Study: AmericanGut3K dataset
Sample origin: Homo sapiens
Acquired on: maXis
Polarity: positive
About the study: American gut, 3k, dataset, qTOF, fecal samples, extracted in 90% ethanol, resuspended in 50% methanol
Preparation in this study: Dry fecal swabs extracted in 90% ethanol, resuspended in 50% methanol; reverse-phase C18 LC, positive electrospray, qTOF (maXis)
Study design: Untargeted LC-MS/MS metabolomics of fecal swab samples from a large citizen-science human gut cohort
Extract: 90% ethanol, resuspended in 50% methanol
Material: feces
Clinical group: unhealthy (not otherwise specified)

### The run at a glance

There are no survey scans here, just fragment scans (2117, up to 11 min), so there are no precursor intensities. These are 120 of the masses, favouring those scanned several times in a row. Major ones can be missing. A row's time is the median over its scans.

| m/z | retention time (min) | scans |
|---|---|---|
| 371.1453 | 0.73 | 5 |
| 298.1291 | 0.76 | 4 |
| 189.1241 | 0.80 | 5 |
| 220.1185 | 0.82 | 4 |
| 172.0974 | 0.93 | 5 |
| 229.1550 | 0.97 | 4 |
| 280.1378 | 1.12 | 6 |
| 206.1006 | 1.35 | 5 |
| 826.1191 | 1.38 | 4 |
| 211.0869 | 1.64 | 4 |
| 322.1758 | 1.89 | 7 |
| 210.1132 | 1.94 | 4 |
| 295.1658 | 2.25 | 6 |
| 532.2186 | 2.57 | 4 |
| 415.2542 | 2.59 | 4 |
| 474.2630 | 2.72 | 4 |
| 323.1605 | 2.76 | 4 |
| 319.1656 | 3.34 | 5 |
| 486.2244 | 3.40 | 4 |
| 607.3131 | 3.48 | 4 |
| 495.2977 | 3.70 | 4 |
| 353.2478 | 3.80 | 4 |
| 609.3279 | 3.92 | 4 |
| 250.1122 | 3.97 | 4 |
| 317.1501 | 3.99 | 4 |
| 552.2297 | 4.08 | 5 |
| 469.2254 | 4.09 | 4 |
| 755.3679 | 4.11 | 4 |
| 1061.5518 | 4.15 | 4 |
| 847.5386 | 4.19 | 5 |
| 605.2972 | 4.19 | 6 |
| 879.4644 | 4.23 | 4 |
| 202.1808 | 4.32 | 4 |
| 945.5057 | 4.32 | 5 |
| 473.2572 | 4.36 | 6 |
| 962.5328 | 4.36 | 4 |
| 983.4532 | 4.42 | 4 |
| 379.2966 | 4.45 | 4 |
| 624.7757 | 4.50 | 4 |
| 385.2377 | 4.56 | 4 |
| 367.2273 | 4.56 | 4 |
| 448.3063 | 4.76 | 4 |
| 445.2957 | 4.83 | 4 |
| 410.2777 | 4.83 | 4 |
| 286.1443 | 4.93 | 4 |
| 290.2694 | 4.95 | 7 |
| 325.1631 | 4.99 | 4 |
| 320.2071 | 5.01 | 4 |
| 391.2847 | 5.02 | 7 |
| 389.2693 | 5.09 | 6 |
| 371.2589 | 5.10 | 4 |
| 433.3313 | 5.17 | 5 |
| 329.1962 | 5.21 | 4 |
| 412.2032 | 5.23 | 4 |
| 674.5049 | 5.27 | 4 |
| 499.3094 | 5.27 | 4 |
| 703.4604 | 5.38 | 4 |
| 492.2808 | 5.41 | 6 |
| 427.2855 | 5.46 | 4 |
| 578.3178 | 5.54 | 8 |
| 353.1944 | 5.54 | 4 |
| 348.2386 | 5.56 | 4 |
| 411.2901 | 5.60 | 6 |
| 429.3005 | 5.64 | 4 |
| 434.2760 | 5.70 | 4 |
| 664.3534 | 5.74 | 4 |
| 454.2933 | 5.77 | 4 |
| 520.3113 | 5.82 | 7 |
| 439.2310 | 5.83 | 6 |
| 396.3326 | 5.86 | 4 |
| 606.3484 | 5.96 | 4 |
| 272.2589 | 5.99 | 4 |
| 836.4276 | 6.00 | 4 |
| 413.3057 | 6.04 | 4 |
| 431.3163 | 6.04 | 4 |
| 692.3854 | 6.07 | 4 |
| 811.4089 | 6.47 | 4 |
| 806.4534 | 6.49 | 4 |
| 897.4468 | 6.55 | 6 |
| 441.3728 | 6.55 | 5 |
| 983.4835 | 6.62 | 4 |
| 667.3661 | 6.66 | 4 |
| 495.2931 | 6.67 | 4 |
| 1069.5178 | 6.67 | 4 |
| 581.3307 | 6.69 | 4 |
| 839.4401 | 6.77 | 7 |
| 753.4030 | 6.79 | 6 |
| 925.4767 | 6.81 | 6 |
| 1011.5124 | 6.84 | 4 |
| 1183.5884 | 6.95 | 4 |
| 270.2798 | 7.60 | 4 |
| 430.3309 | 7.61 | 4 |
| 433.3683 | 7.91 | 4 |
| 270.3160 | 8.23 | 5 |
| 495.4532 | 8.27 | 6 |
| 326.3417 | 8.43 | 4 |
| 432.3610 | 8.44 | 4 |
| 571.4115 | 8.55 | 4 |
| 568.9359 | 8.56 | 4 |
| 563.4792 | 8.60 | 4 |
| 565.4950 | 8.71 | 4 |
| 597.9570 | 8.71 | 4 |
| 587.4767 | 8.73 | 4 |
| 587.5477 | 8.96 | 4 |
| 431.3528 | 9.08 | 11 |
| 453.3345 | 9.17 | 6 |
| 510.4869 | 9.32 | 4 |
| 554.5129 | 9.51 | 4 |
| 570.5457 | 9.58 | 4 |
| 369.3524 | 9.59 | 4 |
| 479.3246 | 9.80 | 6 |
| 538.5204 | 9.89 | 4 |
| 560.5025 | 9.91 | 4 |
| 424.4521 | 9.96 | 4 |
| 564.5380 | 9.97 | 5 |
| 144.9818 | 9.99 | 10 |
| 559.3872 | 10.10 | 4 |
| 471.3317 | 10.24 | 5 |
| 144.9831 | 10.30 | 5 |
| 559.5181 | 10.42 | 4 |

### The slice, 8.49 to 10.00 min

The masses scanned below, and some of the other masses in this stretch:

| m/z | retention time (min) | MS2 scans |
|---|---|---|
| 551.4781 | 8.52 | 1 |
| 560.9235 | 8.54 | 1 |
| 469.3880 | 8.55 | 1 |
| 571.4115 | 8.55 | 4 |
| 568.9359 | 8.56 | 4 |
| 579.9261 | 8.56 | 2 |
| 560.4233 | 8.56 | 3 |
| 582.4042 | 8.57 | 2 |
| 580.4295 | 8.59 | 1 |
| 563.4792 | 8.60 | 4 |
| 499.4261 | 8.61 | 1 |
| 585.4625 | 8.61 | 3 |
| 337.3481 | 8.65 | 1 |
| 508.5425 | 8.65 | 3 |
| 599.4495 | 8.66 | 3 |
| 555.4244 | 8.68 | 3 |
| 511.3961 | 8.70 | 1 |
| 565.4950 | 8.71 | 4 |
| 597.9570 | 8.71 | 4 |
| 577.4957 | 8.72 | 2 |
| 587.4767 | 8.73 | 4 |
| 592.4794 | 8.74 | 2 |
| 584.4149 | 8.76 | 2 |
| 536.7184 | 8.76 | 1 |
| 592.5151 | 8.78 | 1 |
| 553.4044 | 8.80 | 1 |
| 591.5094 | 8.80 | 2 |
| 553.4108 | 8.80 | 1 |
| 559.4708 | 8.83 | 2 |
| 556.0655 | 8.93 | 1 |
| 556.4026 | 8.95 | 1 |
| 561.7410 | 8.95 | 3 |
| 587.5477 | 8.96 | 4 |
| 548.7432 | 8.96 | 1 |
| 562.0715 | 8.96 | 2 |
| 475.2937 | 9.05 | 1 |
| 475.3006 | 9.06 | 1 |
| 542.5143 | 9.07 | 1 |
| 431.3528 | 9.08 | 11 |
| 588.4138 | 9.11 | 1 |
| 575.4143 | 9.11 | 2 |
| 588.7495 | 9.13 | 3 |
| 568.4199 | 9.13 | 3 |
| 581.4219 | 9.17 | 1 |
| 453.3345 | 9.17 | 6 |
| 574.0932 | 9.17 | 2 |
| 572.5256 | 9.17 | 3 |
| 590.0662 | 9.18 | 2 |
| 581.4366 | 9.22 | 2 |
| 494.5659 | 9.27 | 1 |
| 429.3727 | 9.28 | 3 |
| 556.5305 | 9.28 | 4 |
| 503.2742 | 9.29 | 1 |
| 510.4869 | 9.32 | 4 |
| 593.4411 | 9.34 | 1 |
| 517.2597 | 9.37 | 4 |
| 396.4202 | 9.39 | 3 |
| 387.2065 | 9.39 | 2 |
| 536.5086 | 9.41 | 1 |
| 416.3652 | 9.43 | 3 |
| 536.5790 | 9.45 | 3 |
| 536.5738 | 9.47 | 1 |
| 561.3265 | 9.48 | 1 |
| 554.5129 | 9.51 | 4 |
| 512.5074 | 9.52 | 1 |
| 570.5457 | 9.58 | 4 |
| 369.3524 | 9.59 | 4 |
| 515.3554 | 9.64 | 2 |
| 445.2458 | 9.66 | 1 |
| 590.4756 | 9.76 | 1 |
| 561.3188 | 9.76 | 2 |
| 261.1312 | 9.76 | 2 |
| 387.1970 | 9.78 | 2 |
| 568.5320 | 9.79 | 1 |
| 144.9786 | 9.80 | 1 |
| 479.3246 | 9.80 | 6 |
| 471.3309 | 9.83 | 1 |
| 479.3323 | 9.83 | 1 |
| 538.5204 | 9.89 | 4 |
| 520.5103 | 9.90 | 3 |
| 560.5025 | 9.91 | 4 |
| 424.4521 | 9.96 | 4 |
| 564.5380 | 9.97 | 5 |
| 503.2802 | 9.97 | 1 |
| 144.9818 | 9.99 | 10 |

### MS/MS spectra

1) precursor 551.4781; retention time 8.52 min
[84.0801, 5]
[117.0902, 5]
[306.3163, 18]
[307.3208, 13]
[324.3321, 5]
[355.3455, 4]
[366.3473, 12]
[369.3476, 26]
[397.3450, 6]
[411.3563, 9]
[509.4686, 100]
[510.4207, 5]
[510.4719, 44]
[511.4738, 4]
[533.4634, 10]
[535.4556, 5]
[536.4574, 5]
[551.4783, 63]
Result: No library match. Tentative formulas, best first: C33H63N2O4+ 0.47. Neutral losses: C2H2O to 509.4686.

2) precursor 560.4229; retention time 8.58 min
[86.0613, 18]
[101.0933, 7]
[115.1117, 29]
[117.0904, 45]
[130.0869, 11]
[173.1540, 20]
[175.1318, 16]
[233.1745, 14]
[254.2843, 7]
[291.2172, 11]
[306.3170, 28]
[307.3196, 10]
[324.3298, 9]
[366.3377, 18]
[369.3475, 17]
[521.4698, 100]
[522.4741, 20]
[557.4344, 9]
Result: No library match. No formula scored well. Small ions: 173.1540 C10H21O2+, 130.0869 C6H12NO2+.

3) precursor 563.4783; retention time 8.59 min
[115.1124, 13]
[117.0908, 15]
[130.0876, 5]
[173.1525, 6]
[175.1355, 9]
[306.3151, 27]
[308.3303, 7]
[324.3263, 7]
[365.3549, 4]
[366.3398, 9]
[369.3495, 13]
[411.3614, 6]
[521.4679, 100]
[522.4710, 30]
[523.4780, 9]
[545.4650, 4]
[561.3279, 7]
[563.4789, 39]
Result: Formula only (level 4): C34H62N2O4, [M+H]+.
Annotated peaks: 115.1124: C7H15O+; 117.0908: C6H13O2+; 173.1525: C10H21O2+; 306.3151: C21H40N+; 308.3303: C21H42N+; 324.3263: C21H42NO+; 369.3495: C27H45+; 521.4679: C32H61N2O3+ (loss of C2H2O); 545.4650: C34H61N2O3+ (loss of H2O); 563.4789: C34H63N2O4+ precursor

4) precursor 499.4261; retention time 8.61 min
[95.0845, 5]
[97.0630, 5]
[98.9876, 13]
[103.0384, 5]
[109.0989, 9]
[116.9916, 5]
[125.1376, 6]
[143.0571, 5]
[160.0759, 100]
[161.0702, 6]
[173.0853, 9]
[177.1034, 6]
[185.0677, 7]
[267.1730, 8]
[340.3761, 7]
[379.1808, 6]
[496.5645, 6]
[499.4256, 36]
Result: Likely N-behenoyl-5-hydroxytryptamide, CCCCCCCCCCCCCCCCCCCCCC(=O)NCCc1c[nH]c2ccc(O)cc12 or a close isomer (C32H54N2O2, [M+H]+). Confidence 0.75. Likely class: Indoles and derivatives.
Candidates for C32H54N2O2 [M+H]+, with the chance of each: N-behenoyl-5-hydroxytryptamide, CCCCCCCCCCCCCCCCCCCCCC(=O)NCCc1c[nH]c2ccc(O)cc12, p=0.43; CCCCCCCCCCCCCCCCCCCCCC(=O)NCCc1c[nH]c2cc(O)ccc12 (in silico), p=0.04; something else, p=0.53
Annotated peaks: 95.0845: C7H11+; 160.0759: C10H10NO+; 161.0702: C9H9N2O+; 267.1730: C19H23O+; 499.4256: C32H55N2O2+ precursor

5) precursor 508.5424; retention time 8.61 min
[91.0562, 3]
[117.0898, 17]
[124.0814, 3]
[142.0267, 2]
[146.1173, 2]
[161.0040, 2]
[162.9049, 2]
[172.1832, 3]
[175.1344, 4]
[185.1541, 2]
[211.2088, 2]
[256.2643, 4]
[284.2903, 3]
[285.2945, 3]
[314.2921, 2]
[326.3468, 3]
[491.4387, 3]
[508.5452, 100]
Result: Ion formula probably C34H70NO+. A better scan would help confirm this.

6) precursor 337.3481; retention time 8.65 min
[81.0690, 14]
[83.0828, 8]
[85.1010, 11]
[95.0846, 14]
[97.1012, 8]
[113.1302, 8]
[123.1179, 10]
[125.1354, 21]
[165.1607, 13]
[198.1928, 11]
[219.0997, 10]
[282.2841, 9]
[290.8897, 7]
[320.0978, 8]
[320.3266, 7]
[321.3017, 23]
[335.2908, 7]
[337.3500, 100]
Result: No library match. No formula scored well. Small ions: 97.1012 C7H13+, 95.0846 C7H11+, 85.1010 C6H13+, 81.0690 C6H9+.

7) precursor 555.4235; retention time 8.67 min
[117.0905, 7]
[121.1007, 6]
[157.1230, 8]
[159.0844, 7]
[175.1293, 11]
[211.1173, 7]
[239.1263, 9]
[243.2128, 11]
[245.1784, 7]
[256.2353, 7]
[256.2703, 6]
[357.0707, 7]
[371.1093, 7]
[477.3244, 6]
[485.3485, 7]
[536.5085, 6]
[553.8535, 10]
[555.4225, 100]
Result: Composition C30H60NaO7+; not identified further. A better scan would help confirm this.

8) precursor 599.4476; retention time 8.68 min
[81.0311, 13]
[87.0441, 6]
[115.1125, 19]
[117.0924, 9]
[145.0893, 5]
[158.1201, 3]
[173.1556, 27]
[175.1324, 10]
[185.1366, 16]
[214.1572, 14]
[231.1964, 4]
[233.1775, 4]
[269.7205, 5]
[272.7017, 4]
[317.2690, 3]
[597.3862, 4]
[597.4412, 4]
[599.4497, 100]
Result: Ion formula probably C32H64NaO8+. A better scan would help confirm this.

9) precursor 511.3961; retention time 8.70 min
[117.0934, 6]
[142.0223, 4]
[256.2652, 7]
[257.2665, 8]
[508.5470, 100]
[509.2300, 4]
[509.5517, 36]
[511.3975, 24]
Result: Ion formula probably C28H56NaO6+. A better scan would help confirm this. Some main peaks are unassigned, so the spectrum may be mixed.

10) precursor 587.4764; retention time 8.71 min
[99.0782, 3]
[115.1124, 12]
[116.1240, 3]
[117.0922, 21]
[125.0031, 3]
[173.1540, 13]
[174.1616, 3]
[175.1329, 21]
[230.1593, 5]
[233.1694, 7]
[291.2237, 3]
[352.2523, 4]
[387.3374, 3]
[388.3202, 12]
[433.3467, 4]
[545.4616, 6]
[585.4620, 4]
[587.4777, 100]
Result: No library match. No formula scored well. Small ions: 173.1540 C10H21O2+, 115.1124 C7H15O+.

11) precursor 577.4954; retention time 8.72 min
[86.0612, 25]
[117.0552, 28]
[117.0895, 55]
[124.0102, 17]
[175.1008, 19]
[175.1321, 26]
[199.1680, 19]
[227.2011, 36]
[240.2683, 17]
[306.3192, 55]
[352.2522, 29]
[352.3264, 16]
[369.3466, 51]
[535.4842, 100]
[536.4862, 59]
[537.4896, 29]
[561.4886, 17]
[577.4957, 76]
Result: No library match. No formula scored well. Neutral losses: C2H2O to 535.4842. Small ions: 117.0552 C5H9O3+.

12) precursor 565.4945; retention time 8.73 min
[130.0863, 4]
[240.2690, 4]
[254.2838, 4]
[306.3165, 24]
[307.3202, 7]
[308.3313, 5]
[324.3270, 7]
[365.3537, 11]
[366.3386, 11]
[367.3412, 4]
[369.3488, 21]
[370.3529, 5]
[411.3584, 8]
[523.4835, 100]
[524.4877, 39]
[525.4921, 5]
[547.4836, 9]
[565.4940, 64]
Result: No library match. Tentative formulas, best first: C34H65N2O4+ 0.84. Top candidate: [M+H]+ of C34H64N2O4. If C34H65N2O4+: assigned ions: 547.4836 C34H63N2O3+, 523.4835 C32H63N2O3+, 411.3584 C24H47N2O3+, 369.3488 C22H45N2O2+, 365.3537 C23H45N2O+, 324.3270 C21H42NO+, 308.3313 C21H42N+, 306.3165 C21H40N+, 254.2838 C17H36N+. Neutral losses: C2H2O to 523.4835.

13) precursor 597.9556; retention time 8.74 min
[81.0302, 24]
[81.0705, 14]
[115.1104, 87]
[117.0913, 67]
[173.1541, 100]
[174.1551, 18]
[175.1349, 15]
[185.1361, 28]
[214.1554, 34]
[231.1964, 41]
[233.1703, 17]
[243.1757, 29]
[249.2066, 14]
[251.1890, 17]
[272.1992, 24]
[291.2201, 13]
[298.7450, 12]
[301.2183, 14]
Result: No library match. No formula scored well. Small ions: 173.1541 C10H21O2+, 117.0913 C6H13O2+, 81.0705 C6H9+.

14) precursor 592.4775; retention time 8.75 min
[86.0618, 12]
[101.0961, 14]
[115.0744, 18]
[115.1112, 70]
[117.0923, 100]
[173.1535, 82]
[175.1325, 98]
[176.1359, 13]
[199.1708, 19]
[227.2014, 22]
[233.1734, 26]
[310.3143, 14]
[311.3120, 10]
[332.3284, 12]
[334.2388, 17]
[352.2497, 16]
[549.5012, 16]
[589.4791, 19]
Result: Ion formula probably C32H66NO8+. A better scan would help confirm this. Confidence 0.78.
Annotated peaks: 101.0961: C6H13O+; 115.0744: C6H11O2+; 115.1112: C7H15O+; 173.1535: C10H21O2+; 175.1325: C9H19O3+; 227.2014: C14H27O2+; 233.1734: C12H25O4+

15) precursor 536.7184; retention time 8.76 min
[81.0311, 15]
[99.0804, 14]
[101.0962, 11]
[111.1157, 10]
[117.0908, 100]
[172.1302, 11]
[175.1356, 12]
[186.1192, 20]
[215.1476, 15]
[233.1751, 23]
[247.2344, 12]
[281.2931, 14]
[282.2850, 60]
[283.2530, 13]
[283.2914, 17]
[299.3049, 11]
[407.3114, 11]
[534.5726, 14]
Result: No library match. No formula scored well. Small ions: 111.1157 C8H15+, 101.0962 C6H13O+.

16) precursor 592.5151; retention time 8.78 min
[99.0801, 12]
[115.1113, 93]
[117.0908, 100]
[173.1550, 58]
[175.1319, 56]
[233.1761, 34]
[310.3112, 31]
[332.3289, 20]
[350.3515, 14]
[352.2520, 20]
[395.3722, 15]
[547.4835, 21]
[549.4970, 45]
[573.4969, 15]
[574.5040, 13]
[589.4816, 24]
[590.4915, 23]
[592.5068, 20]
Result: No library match. No formula scored well. Neutral losses: H2O to 574.5040.

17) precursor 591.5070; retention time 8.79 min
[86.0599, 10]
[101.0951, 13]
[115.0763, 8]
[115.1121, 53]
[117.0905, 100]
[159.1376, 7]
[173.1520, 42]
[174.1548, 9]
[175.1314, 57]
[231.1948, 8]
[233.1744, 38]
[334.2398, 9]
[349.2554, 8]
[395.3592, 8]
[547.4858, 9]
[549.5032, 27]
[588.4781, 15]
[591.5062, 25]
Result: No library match. No formula scored well. Small ions: 115.1121 C7H15O+, 86.0599 C4H8NO+.

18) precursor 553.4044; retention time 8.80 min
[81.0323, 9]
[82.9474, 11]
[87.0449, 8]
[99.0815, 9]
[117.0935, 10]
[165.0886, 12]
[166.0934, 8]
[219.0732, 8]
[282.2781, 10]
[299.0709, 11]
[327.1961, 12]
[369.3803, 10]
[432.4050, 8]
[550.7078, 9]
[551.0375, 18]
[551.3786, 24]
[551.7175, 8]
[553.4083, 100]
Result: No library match. No formula scored well. Small ions: 87.0449 C4H7O2+.

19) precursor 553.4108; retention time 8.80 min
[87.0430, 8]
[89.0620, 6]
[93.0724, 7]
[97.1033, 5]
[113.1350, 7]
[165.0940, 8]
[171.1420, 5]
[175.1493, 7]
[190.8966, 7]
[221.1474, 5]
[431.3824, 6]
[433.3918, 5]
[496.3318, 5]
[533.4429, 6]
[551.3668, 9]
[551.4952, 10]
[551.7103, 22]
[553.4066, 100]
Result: Ion formula probably C30H58NaO7+. This ion alone may not settle the call.

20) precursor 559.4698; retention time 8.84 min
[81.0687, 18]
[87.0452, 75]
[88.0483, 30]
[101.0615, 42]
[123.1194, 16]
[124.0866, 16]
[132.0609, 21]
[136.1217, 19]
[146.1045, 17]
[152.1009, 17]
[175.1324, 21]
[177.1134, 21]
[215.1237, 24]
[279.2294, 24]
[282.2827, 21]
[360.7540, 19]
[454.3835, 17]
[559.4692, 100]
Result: Ion formula probably C36H63O4+. A better scan would help confirm this.

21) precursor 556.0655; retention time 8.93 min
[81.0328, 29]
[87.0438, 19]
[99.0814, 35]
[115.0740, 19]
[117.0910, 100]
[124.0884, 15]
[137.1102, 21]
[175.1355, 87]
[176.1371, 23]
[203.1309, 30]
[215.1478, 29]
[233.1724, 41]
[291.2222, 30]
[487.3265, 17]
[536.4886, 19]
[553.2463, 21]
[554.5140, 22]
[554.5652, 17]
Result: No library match. No formula scored well. Small ions: 87.0438 C4H7O2+.

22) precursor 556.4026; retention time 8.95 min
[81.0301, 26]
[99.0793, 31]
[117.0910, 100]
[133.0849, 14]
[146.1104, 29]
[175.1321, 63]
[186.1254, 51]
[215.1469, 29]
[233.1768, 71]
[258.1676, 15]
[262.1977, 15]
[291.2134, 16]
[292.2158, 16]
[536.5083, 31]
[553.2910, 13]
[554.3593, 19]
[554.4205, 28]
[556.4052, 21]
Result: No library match. No formula scored well. Small ions: 117.0910 C6H13O2+.

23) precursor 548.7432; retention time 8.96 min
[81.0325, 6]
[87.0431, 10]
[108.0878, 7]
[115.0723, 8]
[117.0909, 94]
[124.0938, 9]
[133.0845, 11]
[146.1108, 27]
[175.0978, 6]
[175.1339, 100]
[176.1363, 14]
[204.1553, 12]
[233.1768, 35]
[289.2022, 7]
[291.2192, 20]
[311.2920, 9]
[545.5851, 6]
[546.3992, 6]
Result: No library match. No formula scored well. Small ions: 87.0431 C4H7O2+.

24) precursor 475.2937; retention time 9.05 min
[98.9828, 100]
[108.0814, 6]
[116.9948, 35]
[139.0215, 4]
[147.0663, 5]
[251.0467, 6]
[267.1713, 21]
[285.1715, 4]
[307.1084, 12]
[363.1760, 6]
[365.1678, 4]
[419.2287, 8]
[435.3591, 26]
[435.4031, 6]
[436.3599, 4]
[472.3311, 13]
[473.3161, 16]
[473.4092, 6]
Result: Ion formula probably C28H44O4P+. A better scan would help confirm this.

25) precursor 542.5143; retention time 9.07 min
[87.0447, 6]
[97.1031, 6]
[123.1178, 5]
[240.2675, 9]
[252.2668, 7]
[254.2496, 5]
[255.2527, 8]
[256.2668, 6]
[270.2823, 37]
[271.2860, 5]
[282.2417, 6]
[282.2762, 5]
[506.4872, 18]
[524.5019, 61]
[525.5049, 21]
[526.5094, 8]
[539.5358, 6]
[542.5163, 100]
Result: Composition C33H68NO4+; not identified further. A better scan would help confirm this.

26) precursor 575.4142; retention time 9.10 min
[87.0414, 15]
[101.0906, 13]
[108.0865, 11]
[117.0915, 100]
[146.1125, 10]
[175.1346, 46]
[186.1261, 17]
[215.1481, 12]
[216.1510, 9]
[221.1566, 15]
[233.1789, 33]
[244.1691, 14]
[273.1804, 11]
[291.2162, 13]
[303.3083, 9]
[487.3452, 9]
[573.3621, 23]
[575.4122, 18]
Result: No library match. No formula scored well. Small ions: 117.0915 C6H13O2+.

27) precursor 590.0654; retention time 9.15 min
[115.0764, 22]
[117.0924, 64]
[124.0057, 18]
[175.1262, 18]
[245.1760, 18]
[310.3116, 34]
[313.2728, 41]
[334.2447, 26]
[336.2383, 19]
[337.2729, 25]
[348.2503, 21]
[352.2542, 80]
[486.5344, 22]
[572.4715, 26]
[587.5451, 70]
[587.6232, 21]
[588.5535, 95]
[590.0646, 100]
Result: Reads as inorganic or metal-containing ion. A better scan would help confirm this. Confidence 0.78.

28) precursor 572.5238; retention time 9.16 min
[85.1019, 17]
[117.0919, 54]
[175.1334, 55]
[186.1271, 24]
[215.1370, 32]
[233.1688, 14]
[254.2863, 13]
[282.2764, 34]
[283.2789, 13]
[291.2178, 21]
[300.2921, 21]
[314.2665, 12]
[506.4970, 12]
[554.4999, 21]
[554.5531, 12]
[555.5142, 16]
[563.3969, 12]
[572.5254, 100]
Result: Composition C34H70NO5+; not identified further. A better scan would help confirm this.

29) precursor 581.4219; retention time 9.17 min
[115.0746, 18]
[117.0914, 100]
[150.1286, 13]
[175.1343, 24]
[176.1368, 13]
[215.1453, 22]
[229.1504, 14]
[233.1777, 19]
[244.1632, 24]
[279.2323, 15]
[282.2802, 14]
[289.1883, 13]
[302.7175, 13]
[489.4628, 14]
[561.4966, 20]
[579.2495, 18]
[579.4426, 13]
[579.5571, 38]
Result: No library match. No formula scored well. Small ions: 117.0914 C6H13O2+.

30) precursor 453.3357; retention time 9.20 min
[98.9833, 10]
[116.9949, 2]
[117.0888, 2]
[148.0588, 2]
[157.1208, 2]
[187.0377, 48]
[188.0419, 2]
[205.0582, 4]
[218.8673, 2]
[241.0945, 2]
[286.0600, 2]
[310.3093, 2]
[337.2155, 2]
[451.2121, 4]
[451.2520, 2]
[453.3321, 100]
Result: Composition C30H45O3+; not identified further. A better scan would help confirm this. Confidence 0.92.
Annotated peaks: 187.0377: C11H7O3+; 453.3321: C30H45O3+ precursor

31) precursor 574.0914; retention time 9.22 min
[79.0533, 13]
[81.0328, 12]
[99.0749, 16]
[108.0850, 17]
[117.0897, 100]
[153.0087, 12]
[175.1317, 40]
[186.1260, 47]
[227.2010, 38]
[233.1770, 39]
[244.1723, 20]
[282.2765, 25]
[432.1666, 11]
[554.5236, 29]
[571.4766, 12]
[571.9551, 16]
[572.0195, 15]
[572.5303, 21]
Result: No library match. No formula scored well. Small ions: 79.0533 C6H7+.

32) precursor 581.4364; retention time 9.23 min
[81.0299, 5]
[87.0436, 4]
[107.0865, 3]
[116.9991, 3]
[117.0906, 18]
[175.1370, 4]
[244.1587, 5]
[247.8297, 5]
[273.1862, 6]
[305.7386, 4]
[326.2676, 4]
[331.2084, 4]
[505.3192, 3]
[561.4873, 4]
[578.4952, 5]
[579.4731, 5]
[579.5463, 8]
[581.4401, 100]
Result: Ion formula probably C32H62NaO7+. A better scan would help confirm this.

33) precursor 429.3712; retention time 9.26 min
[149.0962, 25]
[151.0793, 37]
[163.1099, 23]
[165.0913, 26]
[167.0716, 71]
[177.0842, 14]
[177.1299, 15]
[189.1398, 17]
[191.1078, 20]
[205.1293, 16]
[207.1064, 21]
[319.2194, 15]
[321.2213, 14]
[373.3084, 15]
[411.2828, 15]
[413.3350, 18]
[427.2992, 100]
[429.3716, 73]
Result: Composition C29H49O2+; not identified further. A better scan would help confirm this. Some main peaks are unassigned, so the spectrum may be mixed.

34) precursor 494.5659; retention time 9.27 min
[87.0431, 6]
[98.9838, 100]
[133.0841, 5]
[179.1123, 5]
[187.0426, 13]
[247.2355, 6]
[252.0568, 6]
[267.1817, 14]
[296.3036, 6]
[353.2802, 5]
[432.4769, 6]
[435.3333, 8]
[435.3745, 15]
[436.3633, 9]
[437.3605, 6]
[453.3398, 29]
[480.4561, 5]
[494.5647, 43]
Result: Ion formula probably C34H72N+. A better scan would help confirm this. Some main peaks are unassigned, so the spectrum may be mixed.

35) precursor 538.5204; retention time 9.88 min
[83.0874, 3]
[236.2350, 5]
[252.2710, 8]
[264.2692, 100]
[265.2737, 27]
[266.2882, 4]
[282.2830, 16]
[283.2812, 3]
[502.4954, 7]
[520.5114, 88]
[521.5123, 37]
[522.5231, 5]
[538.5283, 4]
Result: Cer 18:1;O2/16:0, C34H67NO3, [M+H]+ (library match). Class: ceramide.
Annotated peaks: 264.2692: C18H34N+; 502.4954: C34H64NO+ (loss of 2 H2O)

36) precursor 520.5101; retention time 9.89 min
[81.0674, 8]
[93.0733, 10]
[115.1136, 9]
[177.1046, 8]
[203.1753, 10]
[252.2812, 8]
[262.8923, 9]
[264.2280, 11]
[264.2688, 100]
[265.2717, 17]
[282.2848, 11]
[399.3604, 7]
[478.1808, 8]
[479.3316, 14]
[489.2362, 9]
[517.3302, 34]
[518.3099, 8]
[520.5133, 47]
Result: Appears at about the same time as scan 35, and together they fit one molecule, C34H67NO3, as [M+H]+ there and [M+H-H2O]+ here. That would make the ion C34H66NO2+.
Annotated peaks: 264.2688: C18H34N+; 520.5133: C34H66NO2+ precursor

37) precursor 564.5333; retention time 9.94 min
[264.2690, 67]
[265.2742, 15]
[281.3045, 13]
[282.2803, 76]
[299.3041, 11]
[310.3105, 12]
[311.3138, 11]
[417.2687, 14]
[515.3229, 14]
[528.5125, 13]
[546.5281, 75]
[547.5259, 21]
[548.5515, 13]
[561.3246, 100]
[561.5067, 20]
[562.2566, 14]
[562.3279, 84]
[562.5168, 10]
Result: The fragments point to ceramide: Cer 18:1;O2/18:1, C36H69NO3, [M+H]+. Double-bond positions are not determined.
Annotated peaks: 264.2690: C18H34N+; 282.2803: C18H36NO+; 310.3105: C20H40NO+; 528.5125: C36H66NO+ (loss of 2 H2O)

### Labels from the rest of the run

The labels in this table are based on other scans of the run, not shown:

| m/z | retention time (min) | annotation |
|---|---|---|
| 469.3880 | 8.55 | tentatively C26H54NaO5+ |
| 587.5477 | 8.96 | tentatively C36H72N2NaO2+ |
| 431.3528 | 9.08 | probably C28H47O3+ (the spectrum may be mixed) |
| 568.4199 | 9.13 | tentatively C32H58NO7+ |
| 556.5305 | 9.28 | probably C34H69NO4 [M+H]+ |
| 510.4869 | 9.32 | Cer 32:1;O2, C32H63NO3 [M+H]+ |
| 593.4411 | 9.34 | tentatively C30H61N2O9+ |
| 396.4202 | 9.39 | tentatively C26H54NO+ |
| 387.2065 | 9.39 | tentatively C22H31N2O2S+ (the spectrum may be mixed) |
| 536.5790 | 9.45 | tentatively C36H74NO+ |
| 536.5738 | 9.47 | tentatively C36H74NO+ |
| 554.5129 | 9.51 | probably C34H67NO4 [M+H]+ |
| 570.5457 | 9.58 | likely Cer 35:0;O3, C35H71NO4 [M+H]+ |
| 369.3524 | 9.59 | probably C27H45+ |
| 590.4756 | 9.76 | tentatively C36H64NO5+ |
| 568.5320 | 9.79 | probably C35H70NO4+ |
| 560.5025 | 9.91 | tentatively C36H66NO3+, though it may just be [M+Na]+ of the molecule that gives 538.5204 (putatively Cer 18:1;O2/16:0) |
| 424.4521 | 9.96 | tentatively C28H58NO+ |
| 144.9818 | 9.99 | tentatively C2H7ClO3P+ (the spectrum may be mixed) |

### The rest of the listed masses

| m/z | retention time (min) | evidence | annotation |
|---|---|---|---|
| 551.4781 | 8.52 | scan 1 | unlabelled |
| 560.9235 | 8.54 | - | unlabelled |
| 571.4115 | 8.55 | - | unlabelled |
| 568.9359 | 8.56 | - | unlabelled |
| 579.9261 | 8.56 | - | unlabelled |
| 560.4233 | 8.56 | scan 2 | unlabelled |
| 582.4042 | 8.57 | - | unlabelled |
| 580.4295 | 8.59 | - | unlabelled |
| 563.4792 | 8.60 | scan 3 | probably C34H62N2O4 [M+H]+ |
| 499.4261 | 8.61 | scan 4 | likely N-behenoyl-5-hydroxytryptamide or an isomer, C32H54N2O2 [M+H]+ |
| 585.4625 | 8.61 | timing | probably [M+Na]+ of the molecule that gives 563.4792 (C34H62N2O4) |
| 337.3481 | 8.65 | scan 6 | unlabelled |
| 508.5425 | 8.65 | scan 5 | tentatively C34H70NO+ |
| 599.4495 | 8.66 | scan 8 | tentatively C32H64NaO8+ |
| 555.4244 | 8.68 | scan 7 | probably C30H60NaO7+ |
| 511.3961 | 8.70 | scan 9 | tentatively C28H56NaO6+ (the spectrum may be mixed) |
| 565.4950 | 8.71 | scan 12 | unlabelled |
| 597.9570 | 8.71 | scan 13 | unlabelled |
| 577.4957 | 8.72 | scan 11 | unlabelled |
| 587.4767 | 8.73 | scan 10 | unlabelled |
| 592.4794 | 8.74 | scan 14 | tentatively C32H66NO8+ |
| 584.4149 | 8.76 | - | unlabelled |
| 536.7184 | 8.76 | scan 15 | unlabelled |
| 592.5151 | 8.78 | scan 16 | unlabelled |
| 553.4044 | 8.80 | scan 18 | unlabelled |
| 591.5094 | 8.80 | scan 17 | unlabelled |
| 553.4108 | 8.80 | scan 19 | tentatively C30H58NaO7+ |
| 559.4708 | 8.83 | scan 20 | tentatively C36H63O4+ |
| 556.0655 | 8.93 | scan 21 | unlabelled |
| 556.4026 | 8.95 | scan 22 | unlabelled |
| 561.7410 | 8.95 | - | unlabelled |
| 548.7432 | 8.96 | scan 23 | unlabelled |
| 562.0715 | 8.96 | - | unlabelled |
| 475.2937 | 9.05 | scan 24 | tentatively C28H44O4P+ |
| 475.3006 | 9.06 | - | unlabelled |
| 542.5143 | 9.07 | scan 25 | probably C33H68NO4+ |
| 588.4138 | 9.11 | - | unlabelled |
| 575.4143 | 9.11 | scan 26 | unlabelled |
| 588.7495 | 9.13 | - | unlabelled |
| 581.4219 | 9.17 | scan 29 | unlabelled |
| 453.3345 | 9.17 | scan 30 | probably C30H45O3+ |
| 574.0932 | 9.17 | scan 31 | unlabelled |
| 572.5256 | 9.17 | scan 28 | probably C34H70NO5+ |
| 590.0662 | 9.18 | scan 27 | probably an inorganic or metal-containing ion |
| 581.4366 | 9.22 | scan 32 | tentatively C32H62NaO7+ |
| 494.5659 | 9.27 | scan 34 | tentatively C34H72N+ (the spectrum may be mixed) |
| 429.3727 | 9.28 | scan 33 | probably C29H49O2+ (the spectrum may be mixed) |
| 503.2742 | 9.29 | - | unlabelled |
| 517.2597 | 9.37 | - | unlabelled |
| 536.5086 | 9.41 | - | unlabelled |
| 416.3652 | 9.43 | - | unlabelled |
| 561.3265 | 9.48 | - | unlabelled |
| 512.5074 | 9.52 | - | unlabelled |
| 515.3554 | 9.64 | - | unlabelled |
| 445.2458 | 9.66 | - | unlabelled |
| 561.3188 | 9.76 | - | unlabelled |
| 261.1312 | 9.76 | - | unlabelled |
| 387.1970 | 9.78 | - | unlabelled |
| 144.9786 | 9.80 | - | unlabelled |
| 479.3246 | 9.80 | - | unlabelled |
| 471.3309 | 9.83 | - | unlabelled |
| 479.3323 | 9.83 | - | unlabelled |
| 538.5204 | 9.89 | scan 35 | putatively Cer 18:1;O2/16:0, C34H67NO3 [M+H]+ |
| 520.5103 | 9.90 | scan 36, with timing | probably [M+H-H2O]+ of the molecule that gives 538.5204 (putatively Cer 18:1;O2/16:0) |
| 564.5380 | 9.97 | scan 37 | Cer 18:1;O2/18:1, C36H69NO3 [M+H]+ |
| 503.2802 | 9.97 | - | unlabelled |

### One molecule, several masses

- At 8.60 min, 2 masses probably come from one molecule, C34H62N2O4: 563.4792 [M+H]+ and 585.4625 [M+Na]+.
- At 9.89 min, 2 masses probably come from one molecule, putatively Cer 18:1;O2/16:0 (C34H67NO3): 538.5204 [M+H]+ and 520.5103 [M+H-H2O]+.